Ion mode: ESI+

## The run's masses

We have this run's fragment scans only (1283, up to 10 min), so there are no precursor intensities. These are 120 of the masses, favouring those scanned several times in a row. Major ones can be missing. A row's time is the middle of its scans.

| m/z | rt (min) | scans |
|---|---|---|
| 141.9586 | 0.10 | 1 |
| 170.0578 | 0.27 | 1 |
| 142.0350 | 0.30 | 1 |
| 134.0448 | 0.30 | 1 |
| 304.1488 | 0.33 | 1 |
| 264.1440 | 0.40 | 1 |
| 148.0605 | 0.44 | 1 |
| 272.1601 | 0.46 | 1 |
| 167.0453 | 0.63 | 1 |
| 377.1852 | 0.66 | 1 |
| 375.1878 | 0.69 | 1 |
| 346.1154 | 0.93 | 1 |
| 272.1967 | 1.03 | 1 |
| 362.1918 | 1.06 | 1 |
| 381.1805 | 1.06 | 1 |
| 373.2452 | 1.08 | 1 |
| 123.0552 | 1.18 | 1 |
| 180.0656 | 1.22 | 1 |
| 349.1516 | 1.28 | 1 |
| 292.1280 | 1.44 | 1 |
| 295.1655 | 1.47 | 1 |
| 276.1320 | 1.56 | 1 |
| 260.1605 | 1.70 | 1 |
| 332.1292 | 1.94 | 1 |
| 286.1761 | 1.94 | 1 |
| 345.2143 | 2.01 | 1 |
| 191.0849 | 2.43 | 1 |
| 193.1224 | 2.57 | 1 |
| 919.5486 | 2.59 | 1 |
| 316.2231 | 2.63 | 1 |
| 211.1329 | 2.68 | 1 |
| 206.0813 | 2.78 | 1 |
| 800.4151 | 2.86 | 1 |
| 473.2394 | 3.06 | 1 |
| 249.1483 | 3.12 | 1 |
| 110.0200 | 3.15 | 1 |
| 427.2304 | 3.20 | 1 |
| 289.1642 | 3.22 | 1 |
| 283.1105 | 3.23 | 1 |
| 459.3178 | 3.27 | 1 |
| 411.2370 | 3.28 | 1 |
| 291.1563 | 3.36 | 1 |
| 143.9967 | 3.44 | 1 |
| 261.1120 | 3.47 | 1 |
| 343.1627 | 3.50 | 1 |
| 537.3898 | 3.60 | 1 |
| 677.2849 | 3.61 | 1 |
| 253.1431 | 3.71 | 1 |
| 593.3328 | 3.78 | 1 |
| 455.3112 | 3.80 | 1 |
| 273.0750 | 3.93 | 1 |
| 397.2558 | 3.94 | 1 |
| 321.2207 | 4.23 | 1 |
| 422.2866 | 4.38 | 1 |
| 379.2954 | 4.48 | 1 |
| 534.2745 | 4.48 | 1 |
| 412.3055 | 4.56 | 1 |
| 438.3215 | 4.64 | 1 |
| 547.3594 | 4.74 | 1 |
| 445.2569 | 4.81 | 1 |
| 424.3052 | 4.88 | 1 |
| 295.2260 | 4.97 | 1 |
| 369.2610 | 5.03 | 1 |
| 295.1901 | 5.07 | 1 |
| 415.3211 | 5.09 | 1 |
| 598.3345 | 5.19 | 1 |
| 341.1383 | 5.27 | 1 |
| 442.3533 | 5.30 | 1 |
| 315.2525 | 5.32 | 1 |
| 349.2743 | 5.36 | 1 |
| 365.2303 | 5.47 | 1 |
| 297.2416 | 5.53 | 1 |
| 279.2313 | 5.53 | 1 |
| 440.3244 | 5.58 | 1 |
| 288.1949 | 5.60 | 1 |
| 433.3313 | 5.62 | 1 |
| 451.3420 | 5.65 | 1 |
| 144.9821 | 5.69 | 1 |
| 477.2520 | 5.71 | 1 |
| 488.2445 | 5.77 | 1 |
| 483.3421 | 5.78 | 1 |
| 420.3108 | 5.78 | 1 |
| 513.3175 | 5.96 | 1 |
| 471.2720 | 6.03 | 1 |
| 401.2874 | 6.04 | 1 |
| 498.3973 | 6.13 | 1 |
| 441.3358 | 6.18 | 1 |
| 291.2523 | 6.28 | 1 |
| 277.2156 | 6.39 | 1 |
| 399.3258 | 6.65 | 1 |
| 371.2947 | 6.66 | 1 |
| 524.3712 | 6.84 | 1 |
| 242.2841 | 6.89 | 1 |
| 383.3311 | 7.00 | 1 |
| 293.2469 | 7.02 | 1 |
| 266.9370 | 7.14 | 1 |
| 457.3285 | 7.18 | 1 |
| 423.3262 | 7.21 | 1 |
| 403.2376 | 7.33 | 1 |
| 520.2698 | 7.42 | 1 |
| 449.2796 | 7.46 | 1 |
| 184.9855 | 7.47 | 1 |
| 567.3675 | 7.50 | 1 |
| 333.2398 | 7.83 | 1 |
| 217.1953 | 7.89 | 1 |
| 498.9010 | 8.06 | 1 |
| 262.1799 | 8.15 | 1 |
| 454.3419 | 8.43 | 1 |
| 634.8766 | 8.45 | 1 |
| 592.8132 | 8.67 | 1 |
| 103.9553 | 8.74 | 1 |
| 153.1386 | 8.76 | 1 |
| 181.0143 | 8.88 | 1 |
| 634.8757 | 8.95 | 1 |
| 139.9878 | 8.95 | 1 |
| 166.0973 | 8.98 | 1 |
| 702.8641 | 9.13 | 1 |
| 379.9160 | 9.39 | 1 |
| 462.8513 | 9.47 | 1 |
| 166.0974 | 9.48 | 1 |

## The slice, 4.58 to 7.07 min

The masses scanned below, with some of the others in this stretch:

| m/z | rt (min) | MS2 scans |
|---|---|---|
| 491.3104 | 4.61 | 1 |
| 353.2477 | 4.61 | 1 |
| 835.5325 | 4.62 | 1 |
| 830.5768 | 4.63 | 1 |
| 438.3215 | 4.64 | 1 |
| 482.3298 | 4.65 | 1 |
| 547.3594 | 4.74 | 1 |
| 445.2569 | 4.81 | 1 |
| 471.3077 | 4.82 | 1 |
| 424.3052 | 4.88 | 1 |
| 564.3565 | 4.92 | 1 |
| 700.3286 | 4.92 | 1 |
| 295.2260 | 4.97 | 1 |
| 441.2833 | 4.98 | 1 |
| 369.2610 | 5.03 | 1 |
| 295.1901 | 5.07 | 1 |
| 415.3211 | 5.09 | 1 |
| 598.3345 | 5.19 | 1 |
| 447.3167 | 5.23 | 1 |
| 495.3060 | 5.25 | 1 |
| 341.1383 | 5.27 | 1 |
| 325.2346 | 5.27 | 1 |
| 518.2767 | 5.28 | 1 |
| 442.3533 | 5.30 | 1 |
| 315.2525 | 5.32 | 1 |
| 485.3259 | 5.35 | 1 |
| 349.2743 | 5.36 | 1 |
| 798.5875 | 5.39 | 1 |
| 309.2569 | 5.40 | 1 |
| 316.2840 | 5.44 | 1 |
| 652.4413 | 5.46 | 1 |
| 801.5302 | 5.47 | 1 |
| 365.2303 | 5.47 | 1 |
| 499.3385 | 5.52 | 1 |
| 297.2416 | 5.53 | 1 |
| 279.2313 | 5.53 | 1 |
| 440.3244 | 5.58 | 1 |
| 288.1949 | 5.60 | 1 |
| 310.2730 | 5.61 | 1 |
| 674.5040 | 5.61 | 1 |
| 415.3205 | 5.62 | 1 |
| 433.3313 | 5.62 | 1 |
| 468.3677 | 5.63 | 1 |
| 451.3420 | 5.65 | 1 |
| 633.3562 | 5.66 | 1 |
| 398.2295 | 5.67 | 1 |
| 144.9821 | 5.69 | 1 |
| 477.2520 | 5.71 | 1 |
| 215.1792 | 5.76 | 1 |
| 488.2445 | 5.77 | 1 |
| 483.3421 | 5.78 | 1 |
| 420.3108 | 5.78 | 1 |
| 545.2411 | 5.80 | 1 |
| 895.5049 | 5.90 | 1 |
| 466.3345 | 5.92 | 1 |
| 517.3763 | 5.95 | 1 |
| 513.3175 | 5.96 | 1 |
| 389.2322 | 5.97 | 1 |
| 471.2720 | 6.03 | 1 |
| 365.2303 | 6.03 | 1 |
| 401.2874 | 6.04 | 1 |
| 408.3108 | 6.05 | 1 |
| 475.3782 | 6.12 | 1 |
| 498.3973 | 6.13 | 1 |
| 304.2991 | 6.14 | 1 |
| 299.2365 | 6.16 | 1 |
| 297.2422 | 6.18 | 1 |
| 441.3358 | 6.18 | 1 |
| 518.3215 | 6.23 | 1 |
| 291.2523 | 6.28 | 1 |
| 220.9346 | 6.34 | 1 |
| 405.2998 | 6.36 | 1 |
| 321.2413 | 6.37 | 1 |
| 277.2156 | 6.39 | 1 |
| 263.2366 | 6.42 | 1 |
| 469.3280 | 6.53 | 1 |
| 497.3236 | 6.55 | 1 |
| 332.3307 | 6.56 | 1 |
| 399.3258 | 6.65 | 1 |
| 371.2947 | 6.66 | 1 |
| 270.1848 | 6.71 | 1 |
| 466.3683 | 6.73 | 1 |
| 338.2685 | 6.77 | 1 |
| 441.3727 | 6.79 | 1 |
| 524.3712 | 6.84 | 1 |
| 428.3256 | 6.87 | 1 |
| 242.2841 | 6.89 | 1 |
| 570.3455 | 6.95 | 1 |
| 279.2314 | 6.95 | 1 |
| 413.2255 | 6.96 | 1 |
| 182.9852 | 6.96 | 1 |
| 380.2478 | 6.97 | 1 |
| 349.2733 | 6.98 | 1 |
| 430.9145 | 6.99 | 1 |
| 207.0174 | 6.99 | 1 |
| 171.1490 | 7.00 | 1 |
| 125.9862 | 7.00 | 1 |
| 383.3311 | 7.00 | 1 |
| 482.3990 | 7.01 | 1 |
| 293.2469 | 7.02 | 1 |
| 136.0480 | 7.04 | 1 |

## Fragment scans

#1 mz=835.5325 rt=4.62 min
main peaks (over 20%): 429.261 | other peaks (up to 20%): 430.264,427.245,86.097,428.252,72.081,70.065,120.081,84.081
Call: The ion is C48H76NaO10+. Estimated probability 1.00. Likely class: Steroids and steroid derivatives.
Peak formulas, by exact mass: 427.245 C24H36NaO5+ | 429.261 C24H38NaO5+

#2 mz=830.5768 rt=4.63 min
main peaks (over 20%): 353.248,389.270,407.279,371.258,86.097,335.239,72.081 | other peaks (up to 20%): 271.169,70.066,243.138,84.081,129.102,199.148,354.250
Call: [2M+NH4]+ of C24H38O5; best candidate, uncertain: 7-Ketodeoxycholic acid, CC(CCC(=O)O)C1CCC2C3C(=O)CC4CC(O)CCC4(C)C3CC(O)C12C. Another ion of the same compound would help confirm this. Estimated probability 0.52.
Peak formulas, by exact mass: 70.066 C4H8N+ | 72.081 C4H10N+ | 84.081 C5H10N+ | 86.097 C5H12N+ | 199.148 C15H19+ | 243.138 C16H19O2+ | 271.169 C18H23O2+ | 353.248 C24H33O2+ | 371.258 C24H35O3+ | 389.270 C24H37O4+ | 407.279 C24H39O5+

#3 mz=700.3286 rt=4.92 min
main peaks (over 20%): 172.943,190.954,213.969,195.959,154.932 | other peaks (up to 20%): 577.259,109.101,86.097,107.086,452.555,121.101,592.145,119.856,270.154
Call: By mass alone: 121.101 C9H13+, 109.101 C8H13+, 107.086 C8H11+, 86.097 C5H12N+.

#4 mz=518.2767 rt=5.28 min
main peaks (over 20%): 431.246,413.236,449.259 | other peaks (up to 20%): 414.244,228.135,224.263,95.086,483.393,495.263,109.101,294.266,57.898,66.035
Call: By mass alone: 109.101 C8H13+, 95.086 C7H11+.

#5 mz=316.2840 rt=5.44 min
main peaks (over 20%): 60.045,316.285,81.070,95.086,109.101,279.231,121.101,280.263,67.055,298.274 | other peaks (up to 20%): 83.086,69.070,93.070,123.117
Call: Ion C18H38NO3+, likely [M+H]+ of C18H37NO3; structure open. Estimated probability 0.78.
Peak formulas, by exact mass: 60.045 C2H6NO+ | 67.055 C5H7+ | 69.070 C5H9+ | 81.070 C6H9+ | 83.086 C6H11+ | 93.070 C7H9+ | 95.086 C7H11+ | 109.101 C8H13+ | 121.101 C9H13+ | 123.117 C9H15+ | 280.263 C18H34NO+ (2 H2O lost) | 298.274 C18H36NO2+ (H2O lost) | 316.285 C18H38NO3+ (precursor)

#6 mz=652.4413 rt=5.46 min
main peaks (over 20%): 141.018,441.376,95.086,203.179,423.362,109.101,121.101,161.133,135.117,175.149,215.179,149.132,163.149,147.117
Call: Ion C36H62NO9+, likely [M+NH4]+ of C36H58O9; structure open. Estimated probability 0.95.
Peak formulas, by exact mass: 95.086 C7H11+ | 109.101 C8H13+ | 121.101 C9H13+ | 135.117 C10H15+ | 141.018 C6H5O4+ | 147.117 C11H15+ | 149.132 C11H17+ | 161.133 C12H17+ | 163.149 C12H19+ | 175.149 C13H19+ | 203.179 C15H23+ | 215.179 C16H23+ | 423.362 C30H47O+

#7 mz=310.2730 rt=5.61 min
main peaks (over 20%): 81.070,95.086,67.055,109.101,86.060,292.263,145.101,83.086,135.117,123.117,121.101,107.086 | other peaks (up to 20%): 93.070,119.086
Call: The ion is C19H36NO2+. Estimated probability 1.00.
Peak formulas, by exact mass: 67.055 C5H7+ | 81.070 C6H9+ | 83.086 C6H11+ | 93.070 C7H9+ | 95.086 C7H11+ | 107.086 C8H11+ | 109.101 C8H13+ | 119.086 C9H11+ | 121.101 C9H13+ (C10H23NO2 lost) | 123.117 C9H15+ (C10H21NO2 lost) | 135.117 C10H15+ (C9H21NO2 lost) | 145.101 C11H13+ | 292.263 C19H34NO+ (H2O lost)

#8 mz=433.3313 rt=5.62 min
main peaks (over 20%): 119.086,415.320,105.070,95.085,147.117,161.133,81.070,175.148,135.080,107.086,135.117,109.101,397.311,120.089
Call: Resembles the [M+H-H2O]+ spectrum of ChenoDeoxyCholic acid (CC(CCC(=O)O)C1CCC2C3C(O)CC4CC(O)CCC4(C)C3CCC12C, m/z 375.2894); the precursor differs by +C3H6O. Ion formula C27H45O4+. The scaffold is a hypothesis.
Peak formulas, by exact mass: 81.070 C6H9+ | 95.085 C7H11+ | 105.070 C8H9+ | 107.086 C8H11+ | 109.101 C8H13+ | 119.086 C9H11+ | 135.117 C10H15+ | 147.117 C11H15+ | 161.133 C12H17+ | 175.148 C13H19+ | 397.311 C27H41O2+ (2 H2O lost) | 415.320 C27H43O3+ (H2O lost)

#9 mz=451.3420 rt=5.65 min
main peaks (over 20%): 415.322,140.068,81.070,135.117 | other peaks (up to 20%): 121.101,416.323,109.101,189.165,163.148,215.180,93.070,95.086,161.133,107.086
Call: Ion C27H47O5+, likely [M+H]+ of C27H46O5; structure open. Estimated probability 0.94. Likely class: Steroids and steroid derivatives.
Candidates for C27H46O5 [M+H]+, with the chance of each: 13% CC(CCC(=O)OCCCO)C1CCC2C3CCC4CC(O)CCC4(C)C3CC(O)C12C | 10% COCCOC(=O)CCC(C)C1CCC2C3CCC4CC(O)CCC4(C)C3CC(O)C12C | 6% 3alpha,12alpha,24R-Trihydroxy-5beta-cholestan-26-oic acid, CC(CCC(O)C(C)C(=O)O)C1CCC2C3CCC4CC(O)CCC4(C)C3CC(O)C12C | 5% CC(CCCC(O)(C(=O)O)C(O)O)C1CCC2C3CCC4CCCCC4(C)C3CCC12C | 66% not listed
Peak formulas, by exact mass: 81.070 C6H9+ | 93.070 C7H9+ | 95.086 C7H11+ | 107.086 C8H11+ | 109.101 C8H13+ | 121.101 C9H13+ | 135.117 C10H15+ | 161.133 C12H17+ | 163.148 C12H19+ | 189.165 C14H21+ | 215.180 C16H23+ | 415.322 C27H43O3+ (2 H2O lost)

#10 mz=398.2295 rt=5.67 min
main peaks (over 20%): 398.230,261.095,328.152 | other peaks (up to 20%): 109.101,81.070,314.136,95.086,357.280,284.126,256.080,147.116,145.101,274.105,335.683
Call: The ion is C22H33NNaO4+. Another ion of the same compound would help confirm this. Estimated probability 0.93.
Peak formulas, by exact mass: 81.070 C6H9+ | 95.086 C7H11+ | 109.101 C8H13+ | 145.101 C11H13+ | 147.116 C11H15+ | 274.105 C13H17NNaO4+ (C9H16 lost) | 284.126 C15H19NNaO3+ (C7H14O lost) | 314.136 C16H21NNaO4+ (C6H12 lost) | 328.152 C17H23NNaO4+ (C5H10 lost) | 398.230 C22H33NNaO4+ (precursor)

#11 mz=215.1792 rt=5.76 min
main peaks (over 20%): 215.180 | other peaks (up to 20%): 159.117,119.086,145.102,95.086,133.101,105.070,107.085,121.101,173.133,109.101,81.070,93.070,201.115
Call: The ion is C16H23+. Estimated probability 1.00.
Peak formulas, by exact mass: 81.070 C6H9+ (C10H14 lost) | 93.070 C7H9+ (C9H14 lost) | 95.086 C7H11+ (C9H12 lost) | 105.070 C8H9+ (C8H14 lost) | 107.085 C8H11+ (C8H12 lost) | 109.101 C8H13+ (C8H10 lost) | 119.086 C9H11+ (C7H12 lost) | 121.101 C9H13+ (C7H10 lost) | 133.101 C10H13+ (C6H10 lost) | 145.102 C11H13+ (C5H10 lost) | 159.117 C12H15+ (C4H8 lost) | 173.133 C13H17+ (C3H6 lost) | 215.180 C16H23+ (precursor)

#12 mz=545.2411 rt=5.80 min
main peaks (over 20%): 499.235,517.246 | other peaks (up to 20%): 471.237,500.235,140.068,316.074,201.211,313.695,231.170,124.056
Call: Ion C28H30FN8O3+; neutral C28H29FN8O3, RDBE 18; structure open.
Peak formulas, by exact mass: 124.056 C7H7FN+ | 471.237 C26H29N7O2+• | 499.235 C27H28FN8O+ (CH2O2 lost) | 517.246 C27H30FN8O2+ (CO lost)

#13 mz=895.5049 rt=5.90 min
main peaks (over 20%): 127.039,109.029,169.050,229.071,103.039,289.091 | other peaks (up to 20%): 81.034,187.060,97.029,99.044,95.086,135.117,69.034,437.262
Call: The ion is C47H75O16+. Estimated probability 0.96.
Peak formulas, by exact mass: 69.034 C4H5O+ | 81.034 C5H5O+ | 95.086 C7H11+ | 97.029 C5H5O2+ | 99.044 C5H7O2+ | 103.039 C4H7O3+ | 109.029 C6H5O2+ | 127.039 C6H7O3+ | 135.117 C10H15+ | 169.050 C8H9O4+ | 187.060 C8H11O5+ | 229.071 C10H13O6+ | 289.091 C12H17O8+

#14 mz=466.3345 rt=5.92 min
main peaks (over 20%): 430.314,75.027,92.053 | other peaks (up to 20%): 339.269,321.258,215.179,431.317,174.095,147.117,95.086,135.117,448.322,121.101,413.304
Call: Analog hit: Met-HDCA | CSCCC(NC(=O)CCC(C)C1CCC2C3CC(O)C4CC(O)CCC4(C)C3CCC12C)C(=O)O | [M+H]+ | delta -58.0055 | -C2H2O2. That gives C27H47NO3S ([M+H]+). The link is tentative.
Peak formulas, by exact mass: 75.027 C3H7S+ | 92.053 C3H10NS+ | 95.086 C7H11+ | 121.101 C9H13+ | 135.117 C10H15+ | 147.117 C11H15+ | 174.095 C8H16NOS+ | 215.179 C16H23+ | 321.258 C24H33+ | 339.269 C24H35O+ | 430.314 C27H44NOS+ (2 H2O lost)

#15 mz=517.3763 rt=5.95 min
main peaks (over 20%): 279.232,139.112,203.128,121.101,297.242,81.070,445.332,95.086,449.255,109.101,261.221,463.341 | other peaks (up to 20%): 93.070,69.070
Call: Ion C28H53O8+, likely [M+H]+ of C28H52O8; structure open. Estimated probability 0.97. Likely class: Fatty Acyls.
Peak formulas, by exact mass: 69.070 C5H9+ | 81.070 C6H9+ | 93.070 C7H9+ | 95.086 C7H11+ | 109.101 C8H13+ | 121.101 C9H13+ | 139.112 C9H15O+ | 203.128 C10H19O4+ | 261.221 C18H29O+ | 279.232 C18H31O2+ | 297.242 C18H33O3+ | 445.332 C28H45O4+ | 463.341 C28H47O5+ (3 H2O lost)

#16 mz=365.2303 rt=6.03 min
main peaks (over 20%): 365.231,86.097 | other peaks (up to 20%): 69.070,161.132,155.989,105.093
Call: By mass alone: 86.097 C5H12N+, 69.070 C5H9+.

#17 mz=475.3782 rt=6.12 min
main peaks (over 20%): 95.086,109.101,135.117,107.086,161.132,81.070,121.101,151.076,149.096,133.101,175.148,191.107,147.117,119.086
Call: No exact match. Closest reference: Protopanaxadiol, CC(C)=CCCC(C)(O)C1CCC2(C)C1C(O)CC1C3(C)CCC(O)C(C)(C)C3CCC12C ([M+H-H2O]+ 443.3884), shifted by +31.9898 (+O2). Ion formula C30H51O4+. Reads as two more oxygens. The scaffold is a hypothesis.
Peak formulas, by exact mass: 81.070 C6H9+ | 95.086 C7H11+ | 107.086 C8H11+ | 109.101 C8H13+ | 119.086 C9H11+ | 121.101 C9H13+ | 133.101 C10H13+ | 135.117 C10H15+ | 147.117 C11H15+ | 151.076 C9H11O2+ | 161.132 C12H17+ | 175.148 C13H19+ | 191.107 C12H15O2+

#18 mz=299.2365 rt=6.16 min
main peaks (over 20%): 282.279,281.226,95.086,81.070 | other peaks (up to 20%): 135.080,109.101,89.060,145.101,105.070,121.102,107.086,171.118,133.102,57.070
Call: The ion is C21H31O+. Estimated probability 0.97. Likely class: Steroids and steroid derivatives.
Peak formulas, by exact mass: 57.070 C4H9+ | 81.070 C6H9+ | 95.086 C7H11+ | 105.070 C8H9+ (C13H22O lost) | 107.086 C8H11+ (C13H20O lost) | 109.101 C8H13+ (C13H18O lost) | 121.102 C9H13+ (C12H18O lost) | 133.102 C10H13+ (C11H18O lost) | 135.080 C9H11O+ (C12H20 lost) | 145.101 C11H13+ (C10H18O lost) | 281.226 C21H29+ (H2O lost)

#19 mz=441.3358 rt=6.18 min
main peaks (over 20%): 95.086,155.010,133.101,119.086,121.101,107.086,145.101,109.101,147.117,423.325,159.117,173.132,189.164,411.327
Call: The ion is C29H45O3+. Estimated probability 0.98.
Peak formulas, by exact mass: 95.086 C7H11+ | 107.086 C8H11+ | 109.101 C8H13+ | 119.086 C9H11+ | 121.101 C9H13+ | 133.101 C10H13+ | 145.101 C11H13+ | 147.117 C11H15+ | 159.117 C12H15+ | 173.132 C13H17+ | 189.164 C14H21+ | 411.327 C28H43O2+ (CH2O lost) | 423.325 C29H43O2+ (H2O lost)

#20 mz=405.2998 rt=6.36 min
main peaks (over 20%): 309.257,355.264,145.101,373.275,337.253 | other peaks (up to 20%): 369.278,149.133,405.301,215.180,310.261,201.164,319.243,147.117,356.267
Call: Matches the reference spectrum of methyl (3alpha)-3-hydroxy-12-oxocholan-24-oate. Formula C25H40O4, ion [M+H]+, structure COC(=O)CCC(C)C1CCC2C3CCC4CC(O)CCC4(C)C3CC(=O)C12C. Class: Lipids and lipid-like molecules > Steroids and steroid derivatives.
Peak formulas, by exact mass: 145.101 C11H13+ | 147.117 C11H15+ | 149.133 C11H17+ | 201.164 C15H21+ | 215.180 C16H23+ (C9H18O4 lost) | 309.257 C23H33+ | 319.243 C24H31+ | 337.253 C24H33O+ | 355.264 C24H35O2+ | 369.278 C25H37O2+ (2 H2O lost) | 373.275 C24H37O3+ (CH4O lost) | 405.301 C25H41O4+ (precursor)

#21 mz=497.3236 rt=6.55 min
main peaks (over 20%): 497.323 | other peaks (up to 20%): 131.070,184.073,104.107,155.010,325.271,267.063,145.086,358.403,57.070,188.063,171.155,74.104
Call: The ion is C29H46NaO5+. Estimated probability 0.91. Likely class: Prenol lipids. Another ion of the same compound would help confirm this.
Peak formulas, by exact mass: 57.070 C4H9+ | 131.070 C6H11O3+ | 145.086 C7H13O3+ | 325.271 C18H38NaO3+ (C11H8O2 lost) | 497.323 C29H46NaO5+ (precursor)

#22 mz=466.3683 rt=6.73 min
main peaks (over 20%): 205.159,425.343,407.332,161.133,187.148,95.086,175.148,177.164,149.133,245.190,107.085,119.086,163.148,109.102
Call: The ion is best explained as C31H48NO2+.
Peak formulas, by exact mass: 95.086 C7H11+ | 107.085 C8H11+ | 109.102 C8H13+ | 119.086 C9H11+ | 149.133 C11H17+ | 161.133 C12H17+ | 163.148 C12H19+ | 175.148 C13H19+ | 177.164 C13H21+ | 187.148 C14H19+ | 205.159 C14H21O+ | 245.190 C17H25O+ | 407.332 C29H43O+ (C2H5NO lost) | 425.343 C29H45O2+ (C2H3N lost)

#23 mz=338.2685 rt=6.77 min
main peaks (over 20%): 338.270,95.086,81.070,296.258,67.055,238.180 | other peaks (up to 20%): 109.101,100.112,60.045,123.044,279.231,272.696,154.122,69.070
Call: The ion is C20H36NO3+. Estimated probability 0.99.
Peak formulas, by exact mass: 60.045 C2H6NO+ | 67.055 C5H7+ | 69.070 C5H9+ | 81.070 C6H9+ | 95.086 C7H11+ | 100.112 C6H14N+ | 109.101 C8H13+ | 123.044 C7H7O2+ | 154.122 C9H16NO+ (C11H20O2 lost) | 238.180 C14H24NO2+ (C6H12O lost) | 279.231 C18H31O2+ (C2H5NO lost) | 296.258 C18H34NO2+ (C2H2O lost) | 338.270 C20H36NO3+ (precursor)

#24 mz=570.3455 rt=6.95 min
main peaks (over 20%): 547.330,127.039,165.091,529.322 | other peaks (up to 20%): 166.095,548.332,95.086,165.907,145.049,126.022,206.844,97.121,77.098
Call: By mass alone: 127.039 C6H7O3+, 95.086 C7H11+.

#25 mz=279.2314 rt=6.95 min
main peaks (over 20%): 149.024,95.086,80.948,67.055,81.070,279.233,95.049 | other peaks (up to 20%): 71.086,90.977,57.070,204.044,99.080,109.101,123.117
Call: The ion is C18H31O2+. May be an in-source fragment.

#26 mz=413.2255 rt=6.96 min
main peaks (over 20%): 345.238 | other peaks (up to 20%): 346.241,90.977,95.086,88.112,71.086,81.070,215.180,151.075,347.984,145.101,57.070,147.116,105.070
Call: By mass alone: 95.086 C7H11+, 88.112 C5H14N+. Tentative formulas, best first: C24H33N2O2S+ 0.39.

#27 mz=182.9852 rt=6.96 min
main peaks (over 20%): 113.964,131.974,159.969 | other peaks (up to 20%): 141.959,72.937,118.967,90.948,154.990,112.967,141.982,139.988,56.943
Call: Likely inorganic or metal-containing ion. Estimated probability 0.80.

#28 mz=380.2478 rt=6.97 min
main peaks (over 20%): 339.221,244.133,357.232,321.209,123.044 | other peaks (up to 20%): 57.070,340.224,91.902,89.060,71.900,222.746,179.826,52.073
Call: By mass alone: 123.044 C7H7O2+, 89.060 C4H9O2+, 57.070 C4H9+.

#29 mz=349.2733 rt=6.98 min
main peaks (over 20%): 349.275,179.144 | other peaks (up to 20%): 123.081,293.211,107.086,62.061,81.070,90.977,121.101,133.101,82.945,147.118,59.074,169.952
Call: Ion C22H37O3+, likely [M+H]+ of C22H36O3; structure open. Estimated probability 0.79.
Candidates for C22H36O3 [M+H]+, with the chance of each: 22% 12,15-Epoxy-13,14-dimethyleicosa-10,12,14-trienoic acid, CCCCCc1oc(C=CCCCCCCCCC(=O)O)c(C)c1C | 78% not listed
Peak formulas, by exact mass: 81.070 C6H9+ | 107.086 C8H11+ | 121.101 C9H13+ | 123.081 C8H11O+ | 133.101 C10H13+ | 147.118 C11H15+ | 179.144 C12H19O+ (C10H18O2 lost) | 293.211 C18H29O3+ (C4H8 lost) | 349.275 C22H37O3+ (precursor)

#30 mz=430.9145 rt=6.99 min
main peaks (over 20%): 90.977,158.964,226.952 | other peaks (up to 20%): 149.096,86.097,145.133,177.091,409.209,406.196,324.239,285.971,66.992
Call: Likely salt cluster ion. Estimated probability 0.84.

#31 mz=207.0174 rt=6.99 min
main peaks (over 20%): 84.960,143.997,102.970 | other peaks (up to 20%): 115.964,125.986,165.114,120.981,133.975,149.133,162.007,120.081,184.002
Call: Likely inorganic or metal-containing ion. Estimated probability 0.80.

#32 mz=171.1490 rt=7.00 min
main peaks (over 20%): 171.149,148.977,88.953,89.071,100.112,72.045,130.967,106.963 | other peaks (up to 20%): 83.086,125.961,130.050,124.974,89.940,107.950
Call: Ion C9H19N2O+, likely [M+H]+ of C9H18N2O; structure open.

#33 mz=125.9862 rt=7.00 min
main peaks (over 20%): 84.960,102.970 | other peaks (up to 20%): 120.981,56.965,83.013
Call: Probably not a sample metabolite as such: calcium adduct ion, CaC3H4NO2+. Estimated probability 0.65.

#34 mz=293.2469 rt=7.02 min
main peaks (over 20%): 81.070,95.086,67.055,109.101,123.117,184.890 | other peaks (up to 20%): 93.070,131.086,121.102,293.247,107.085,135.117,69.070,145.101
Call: A weak lead: FA 18:3 methyl ester, C19H32O2, [M+H]+. Estimated probability 0.53.
Peak formulas, by exact mass: 67.055 C5H7+ | 69.070 C5H9+ | 81.070 C6H9+ | 93.070 C7H9+ | 95.086 C7H11+ (C12H22O2 lost) | 107.085 C8H11+ (C11H22O2 lost) | 109.101 C8H13+ (C11H20O2 lost) | 121.102 C9H13+ (C10H20O2 lost) | 123.117 C9H15+ (C10H18O2 lost) | 131.086 C10H11+ | 135.117 C10H15+ (C9H18O2 lost) | 145.101 C11H13+ | 293.247 C19H33O2+ (precursor)

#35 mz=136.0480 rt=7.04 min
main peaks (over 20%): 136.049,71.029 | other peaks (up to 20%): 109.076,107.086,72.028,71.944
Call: Best ion formula, uncertain: C4H7N3NaO+. Another ion of the same compound would help confirm this.

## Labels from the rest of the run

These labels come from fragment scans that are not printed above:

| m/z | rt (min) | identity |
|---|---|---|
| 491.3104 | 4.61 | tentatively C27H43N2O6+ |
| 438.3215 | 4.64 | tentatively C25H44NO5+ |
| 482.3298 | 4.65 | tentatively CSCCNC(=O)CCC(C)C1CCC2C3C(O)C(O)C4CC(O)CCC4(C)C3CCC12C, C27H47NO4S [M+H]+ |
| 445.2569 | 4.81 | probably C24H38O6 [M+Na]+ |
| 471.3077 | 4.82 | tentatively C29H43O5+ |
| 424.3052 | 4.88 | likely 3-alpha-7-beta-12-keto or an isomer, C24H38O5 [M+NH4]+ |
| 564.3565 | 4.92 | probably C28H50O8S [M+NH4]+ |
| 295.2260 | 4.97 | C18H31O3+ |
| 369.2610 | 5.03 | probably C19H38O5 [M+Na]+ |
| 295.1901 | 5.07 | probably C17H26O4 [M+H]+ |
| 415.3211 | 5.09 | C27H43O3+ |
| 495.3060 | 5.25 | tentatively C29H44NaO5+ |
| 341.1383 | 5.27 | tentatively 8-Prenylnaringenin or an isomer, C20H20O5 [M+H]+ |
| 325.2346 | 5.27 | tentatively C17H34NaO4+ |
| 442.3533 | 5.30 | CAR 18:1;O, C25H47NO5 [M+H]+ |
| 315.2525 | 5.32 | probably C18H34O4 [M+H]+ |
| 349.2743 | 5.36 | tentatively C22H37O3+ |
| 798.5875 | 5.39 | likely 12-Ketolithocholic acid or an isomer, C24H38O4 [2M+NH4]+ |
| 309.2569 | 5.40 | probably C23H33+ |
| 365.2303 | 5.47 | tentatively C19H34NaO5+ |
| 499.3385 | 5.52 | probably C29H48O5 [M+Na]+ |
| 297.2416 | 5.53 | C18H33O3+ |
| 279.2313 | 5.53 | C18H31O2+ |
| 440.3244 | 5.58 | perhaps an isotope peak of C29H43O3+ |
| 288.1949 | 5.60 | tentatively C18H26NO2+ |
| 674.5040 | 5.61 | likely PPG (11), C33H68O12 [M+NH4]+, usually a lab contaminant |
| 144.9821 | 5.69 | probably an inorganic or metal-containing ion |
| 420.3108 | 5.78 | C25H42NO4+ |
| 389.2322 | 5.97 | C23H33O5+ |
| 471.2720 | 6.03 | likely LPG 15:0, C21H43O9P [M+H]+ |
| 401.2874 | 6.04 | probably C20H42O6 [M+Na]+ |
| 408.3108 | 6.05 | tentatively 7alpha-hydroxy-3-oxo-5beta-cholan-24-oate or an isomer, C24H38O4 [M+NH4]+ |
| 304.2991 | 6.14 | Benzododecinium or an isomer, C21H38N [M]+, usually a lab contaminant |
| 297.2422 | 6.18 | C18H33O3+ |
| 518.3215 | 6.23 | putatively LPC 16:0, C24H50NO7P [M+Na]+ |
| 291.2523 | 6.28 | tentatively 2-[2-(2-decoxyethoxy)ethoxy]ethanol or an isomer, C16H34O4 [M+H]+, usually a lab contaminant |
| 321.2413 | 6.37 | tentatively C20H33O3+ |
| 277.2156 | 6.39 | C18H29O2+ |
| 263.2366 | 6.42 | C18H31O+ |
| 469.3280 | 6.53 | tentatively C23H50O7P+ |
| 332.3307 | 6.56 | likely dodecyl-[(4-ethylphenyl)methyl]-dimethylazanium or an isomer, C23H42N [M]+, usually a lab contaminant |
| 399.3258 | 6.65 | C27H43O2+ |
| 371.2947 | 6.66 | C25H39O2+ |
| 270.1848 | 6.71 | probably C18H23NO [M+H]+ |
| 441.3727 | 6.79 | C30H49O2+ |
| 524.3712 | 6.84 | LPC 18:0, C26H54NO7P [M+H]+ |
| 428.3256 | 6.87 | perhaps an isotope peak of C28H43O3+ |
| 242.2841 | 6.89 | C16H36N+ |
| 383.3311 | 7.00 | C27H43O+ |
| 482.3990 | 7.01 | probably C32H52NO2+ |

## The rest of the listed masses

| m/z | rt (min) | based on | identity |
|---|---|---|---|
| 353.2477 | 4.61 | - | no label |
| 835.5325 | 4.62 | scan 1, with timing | probably [2M+Na]+ of the molecule that gives 830.5768 (tentatively 7-Ketodeoxycholic acid) |
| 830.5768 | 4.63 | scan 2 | tentatively 7-Ketodeoxycholic acid, C24H38O5 [2M+NH4]+ |
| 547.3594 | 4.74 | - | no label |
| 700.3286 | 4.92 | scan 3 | no label |
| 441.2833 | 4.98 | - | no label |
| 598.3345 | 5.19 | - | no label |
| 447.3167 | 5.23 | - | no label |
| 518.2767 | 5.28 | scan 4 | no label |
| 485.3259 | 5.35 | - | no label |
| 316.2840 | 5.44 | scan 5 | probably C18H37NO3 [M+H]+ |
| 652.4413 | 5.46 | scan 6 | probably C36H58O9 [M+NH4]+ |
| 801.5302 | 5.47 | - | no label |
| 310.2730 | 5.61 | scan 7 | C19H36NO2+ |
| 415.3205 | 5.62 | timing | probably [M+H-2H2O]+ of the molecule that gives 451.3420 (C27H46O5) |
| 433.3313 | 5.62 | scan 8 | C27H45O4+ |
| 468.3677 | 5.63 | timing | probably [M+NH4]+ of the molecule that gives 451.3420 (C27H46O5) |
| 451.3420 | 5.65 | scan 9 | probably C27H46O5 [M+H]+ |
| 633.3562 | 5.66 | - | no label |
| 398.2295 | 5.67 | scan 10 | probably C22H33NNaO4+ |
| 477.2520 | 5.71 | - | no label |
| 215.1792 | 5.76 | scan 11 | C16H23+ |
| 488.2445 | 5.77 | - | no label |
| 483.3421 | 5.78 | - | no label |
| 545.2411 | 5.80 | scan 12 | C28H30FN8O3+ |
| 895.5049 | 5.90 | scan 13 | C47H75O16+ |
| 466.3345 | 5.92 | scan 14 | probably C27H47NO3S [M+H]+ |
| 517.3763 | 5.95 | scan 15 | probably C28H52O8 [M+H]+ |
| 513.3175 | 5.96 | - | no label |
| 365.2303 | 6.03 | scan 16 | no label |
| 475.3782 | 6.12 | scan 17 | C30H51O4+ |
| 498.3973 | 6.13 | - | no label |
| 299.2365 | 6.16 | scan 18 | C21H31O+ |
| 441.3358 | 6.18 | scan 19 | C29H45O3+ |
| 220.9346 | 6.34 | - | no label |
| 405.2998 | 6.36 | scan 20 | putatively methyl (3alpha)-3-hydroxy-12-oxocholan-24-oate, C25H40O4 [M+H]+ |
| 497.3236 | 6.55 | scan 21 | probably C29H46NaO5+ |
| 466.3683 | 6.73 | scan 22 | C31H48NO2+ |
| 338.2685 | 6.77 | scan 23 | C20H36NO3+ |
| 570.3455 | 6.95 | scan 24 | no label |
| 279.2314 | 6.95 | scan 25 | probably C18H31O2+ |
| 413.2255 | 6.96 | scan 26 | no label |
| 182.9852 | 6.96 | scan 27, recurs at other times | probably an inorganic or metal-containing ion (perhaps background, or a peak's tail) |
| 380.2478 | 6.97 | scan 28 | no label |
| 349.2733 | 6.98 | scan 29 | probably C22H36O3 [M+H]+ |
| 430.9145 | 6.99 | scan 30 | probably a salt cluster ion |
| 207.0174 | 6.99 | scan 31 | probably an inorganic or metal-containing ion |
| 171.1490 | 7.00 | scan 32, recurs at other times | probably C9H18N2O [M+H]+ (perhaps background, or a peak's tail) |
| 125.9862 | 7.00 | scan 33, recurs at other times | probably a calcium adduct ion (perhaps background, or a peak's tail) |
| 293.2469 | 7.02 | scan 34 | tentatively FA 18:3 methyl ester, C19H32O2 [M+H]+ |
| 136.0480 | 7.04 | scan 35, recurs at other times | tentatively C4H7N3NaO+ (perhaps background, or a peak's tail) |

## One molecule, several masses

- At 4.63 min, 2 masses probably come from one molecule, tentatively 7-Ketodeoxycholic acid (C24H38O5): 830.5768 [2M+NH4]+ and 835.5325 [2M+Na]+.
- At 5.65 min, 3 masses probably come from one molecule, C27H46O5: 451.3420 [M+H]+, 468.3677 [M+NH4]+ and 415.3205 [M+H-2H2O]+.